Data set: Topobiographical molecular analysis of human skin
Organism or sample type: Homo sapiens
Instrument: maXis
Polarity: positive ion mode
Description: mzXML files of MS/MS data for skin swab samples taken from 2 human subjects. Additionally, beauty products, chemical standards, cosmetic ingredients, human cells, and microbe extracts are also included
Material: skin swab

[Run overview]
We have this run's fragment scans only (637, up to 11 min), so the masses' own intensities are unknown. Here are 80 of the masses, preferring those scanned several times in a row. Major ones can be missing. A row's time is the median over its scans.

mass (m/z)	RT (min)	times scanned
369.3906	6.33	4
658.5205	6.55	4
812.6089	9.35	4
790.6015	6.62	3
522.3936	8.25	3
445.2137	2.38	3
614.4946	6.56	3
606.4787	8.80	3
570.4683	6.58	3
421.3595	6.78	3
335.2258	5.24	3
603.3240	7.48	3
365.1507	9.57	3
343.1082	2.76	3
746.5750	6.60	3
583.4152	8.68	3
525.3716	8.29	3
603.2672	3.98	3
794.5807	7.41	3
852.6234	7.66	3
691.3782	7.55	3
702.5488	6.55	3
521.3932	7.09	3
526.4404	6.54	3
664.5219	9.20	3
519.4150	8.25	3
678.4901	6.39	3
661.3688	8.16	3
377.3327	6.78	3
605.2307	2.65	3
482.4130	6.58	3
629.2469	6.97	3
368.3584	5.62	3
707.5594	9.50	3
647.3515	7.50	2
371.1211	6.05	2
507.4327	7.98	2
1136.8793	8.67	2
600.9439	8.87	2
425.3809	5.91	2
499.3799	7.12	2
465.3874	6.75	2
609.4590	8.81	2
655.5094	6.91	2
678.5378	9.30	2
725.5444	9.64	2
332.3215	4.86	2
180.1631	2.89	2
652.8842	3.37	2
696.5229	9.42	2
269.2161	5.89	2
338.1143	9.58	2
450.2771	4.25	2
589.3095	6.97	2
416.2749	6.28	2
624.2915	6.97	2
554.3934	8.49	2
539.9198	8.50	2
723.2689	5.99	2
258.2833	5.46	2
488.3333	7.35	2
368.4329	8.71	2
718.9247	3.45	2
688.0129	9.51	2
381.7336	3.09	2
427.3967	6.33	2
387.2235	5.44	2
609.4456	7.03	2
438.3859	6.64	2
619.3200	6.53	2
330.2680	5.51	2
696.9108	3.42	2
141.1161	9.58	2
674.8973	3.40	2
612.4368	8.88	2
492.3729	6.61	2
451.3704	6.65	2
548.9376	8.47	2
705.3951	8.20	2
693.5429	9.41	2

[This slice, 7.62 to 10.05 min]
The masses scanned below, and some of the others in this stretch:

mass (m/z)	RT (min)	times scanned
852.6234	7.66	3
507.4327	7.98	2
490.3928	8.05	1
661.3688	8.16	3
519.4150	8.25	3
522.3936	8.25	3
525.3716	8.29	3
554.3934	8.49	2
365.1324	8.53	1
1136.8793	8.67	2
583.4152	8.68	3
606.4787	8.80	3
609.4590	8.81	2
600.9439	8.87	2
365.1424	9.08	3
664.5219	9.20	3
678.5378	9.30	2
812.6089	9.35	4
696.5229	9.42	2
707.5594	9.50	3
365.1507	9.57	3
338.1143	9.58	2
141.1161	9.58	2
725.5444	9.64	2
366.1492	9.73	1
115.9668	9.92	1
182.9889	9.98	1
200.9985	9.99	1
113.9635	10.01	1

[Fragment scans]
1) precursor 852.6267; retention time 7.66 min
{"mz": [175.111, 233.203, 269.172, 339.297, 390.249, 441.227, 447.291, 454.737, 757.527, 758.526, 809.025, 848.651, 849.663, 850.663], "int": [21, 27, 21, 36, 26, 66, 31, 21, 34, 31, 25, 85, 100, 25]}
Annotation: Best ion formula, uncertain: C50H87NNaO8+. This ion alone may not settle the call.

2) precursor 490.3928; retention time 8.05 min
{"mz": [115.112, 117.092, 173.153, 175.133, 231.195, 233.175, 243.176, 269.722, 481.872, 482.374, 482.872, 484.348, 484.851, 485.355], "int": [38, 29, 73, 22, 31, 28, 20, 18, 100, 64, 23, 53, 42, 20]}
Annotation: Best ion formula, uncertain: C30H52NO4+. This scan alone may not settle the call.

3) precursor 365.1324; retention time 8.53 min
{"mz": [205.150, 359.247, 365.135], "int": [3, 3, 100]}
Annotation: Best ion formula, uncertain: C20H22NaO5+. This ion alone may not settle the call.

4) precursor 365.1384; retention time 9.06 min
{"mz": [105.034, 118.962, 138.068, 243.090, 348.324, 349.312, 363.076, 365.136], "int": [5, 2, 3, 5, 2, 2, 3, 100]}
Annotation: Best ion formula, uncertain: C20H22NaO5+. This scan alone may not settle the call.

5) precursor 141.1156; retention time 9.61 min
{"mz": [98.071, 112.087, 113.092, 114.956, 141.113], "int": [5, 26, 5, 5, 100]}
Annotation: [M+H]+ of C6H12N4; best candidate, uncertain: Methenamine, C1N2CN3CN1CN(C2)C3. Estimated probability 0.61.
Assigned peaks:
98.071 C4H8N3+ (C2H5N lost)
112.087 C5H10N3+ (CH3N lost)
141.113 C6H13N4+ (precursor)
Candidates for C6H12N4 [M+H]+, with the chance of each:
61% Methenamine, C1N2CN3CN1CN(C2)C3
7% 1,3,5-triazatricyclo[3.3.1.03,7]nonan-7-amine, NC12CN3CN(CN1C3)C2
4% 1,3,5,7-tetrazatricyclo[5.1.1.13,5]decane, C1N2CN1CN1CN(C1)C2
28% not listed

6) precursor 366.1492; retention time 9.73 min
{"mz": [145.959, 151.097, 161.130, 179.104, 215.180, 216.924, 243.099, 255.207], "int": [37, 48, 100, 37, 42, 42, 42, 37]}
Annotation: Best ion formula, uncertain: C16H25NNaO7+. This ion alone may not settle the call. Estimated probability 0.62.
Assigned peaks:
151.097 C6H15O4+

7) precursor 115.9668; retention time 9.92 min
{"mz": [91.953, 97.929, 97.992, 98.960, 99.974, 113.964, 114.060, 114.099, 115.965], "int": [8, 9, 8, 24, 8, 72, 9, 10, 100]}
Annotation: Likely inorganic or metal-containing ion. Estimated probability 0.80.

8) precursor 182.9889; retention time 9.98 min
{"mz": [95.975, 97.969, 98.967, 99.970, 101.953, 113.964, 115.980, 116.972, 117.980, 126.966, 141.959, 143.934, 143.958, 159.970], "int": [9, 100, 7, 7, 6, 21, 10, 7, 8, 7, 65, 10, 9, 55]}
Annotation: Likely inorganic or metal-containing ion. Estimated probability 0.80.

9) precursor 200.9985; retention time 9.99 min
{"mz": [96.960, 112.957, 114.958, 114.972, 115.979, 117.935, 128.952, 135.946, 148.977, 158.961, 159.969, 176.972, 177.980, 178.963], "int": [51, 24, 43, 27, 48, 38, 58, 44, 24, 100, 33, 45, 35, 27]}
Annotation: Likely inorganic or metal-containing ion. Estimated probability 0.80.

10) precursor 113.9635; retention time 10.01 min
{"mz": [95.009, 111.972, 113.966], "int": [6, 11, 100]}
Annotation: Likely inorganic or metal-containing ion. This scan alone may not settle the call. Estimated probability 0.74.

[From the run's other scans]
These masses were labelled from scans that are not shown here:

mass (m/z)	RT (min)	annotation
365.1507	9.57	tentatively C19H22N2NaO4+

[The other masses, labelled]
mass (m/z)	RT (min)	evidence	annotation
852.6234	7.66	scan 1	tentatively C50H87NNaO8+
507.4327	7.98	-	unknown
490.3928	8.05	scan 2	tentatively C30H52NO4+
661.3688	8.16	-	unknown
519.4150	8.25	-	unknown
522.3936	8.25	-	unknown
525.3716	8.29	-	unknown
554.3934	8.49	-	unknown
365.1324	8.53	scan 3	tentatively C20H22NaO5+
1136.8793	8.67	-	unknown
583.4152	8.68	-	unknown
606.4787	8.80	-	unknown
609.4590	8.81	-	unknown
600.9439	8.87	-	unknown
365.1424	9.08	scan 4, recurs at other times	tentatively C20H22NaO5+ (perhaps background, or a peak's tail)
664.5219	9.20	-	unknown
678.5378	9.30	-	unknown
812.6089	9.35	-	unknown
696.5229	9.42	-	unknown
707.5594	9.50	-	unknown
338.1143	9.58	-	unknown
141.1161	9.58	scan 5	tentatively Methenamine, C6H12N4 [M+H]+, usually a lab contaminant
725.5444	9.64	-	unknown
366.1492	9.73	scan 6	tentatively C16H25NNaO7+
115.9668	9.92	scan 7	probably an inorganic or metal-containing ion
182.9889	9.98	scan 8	probably an inorganic or metal-containing ion
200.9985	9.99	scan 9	probably an inorganic or metal-containing ion
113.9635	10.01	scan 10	probably an inorganic or metal-containing ion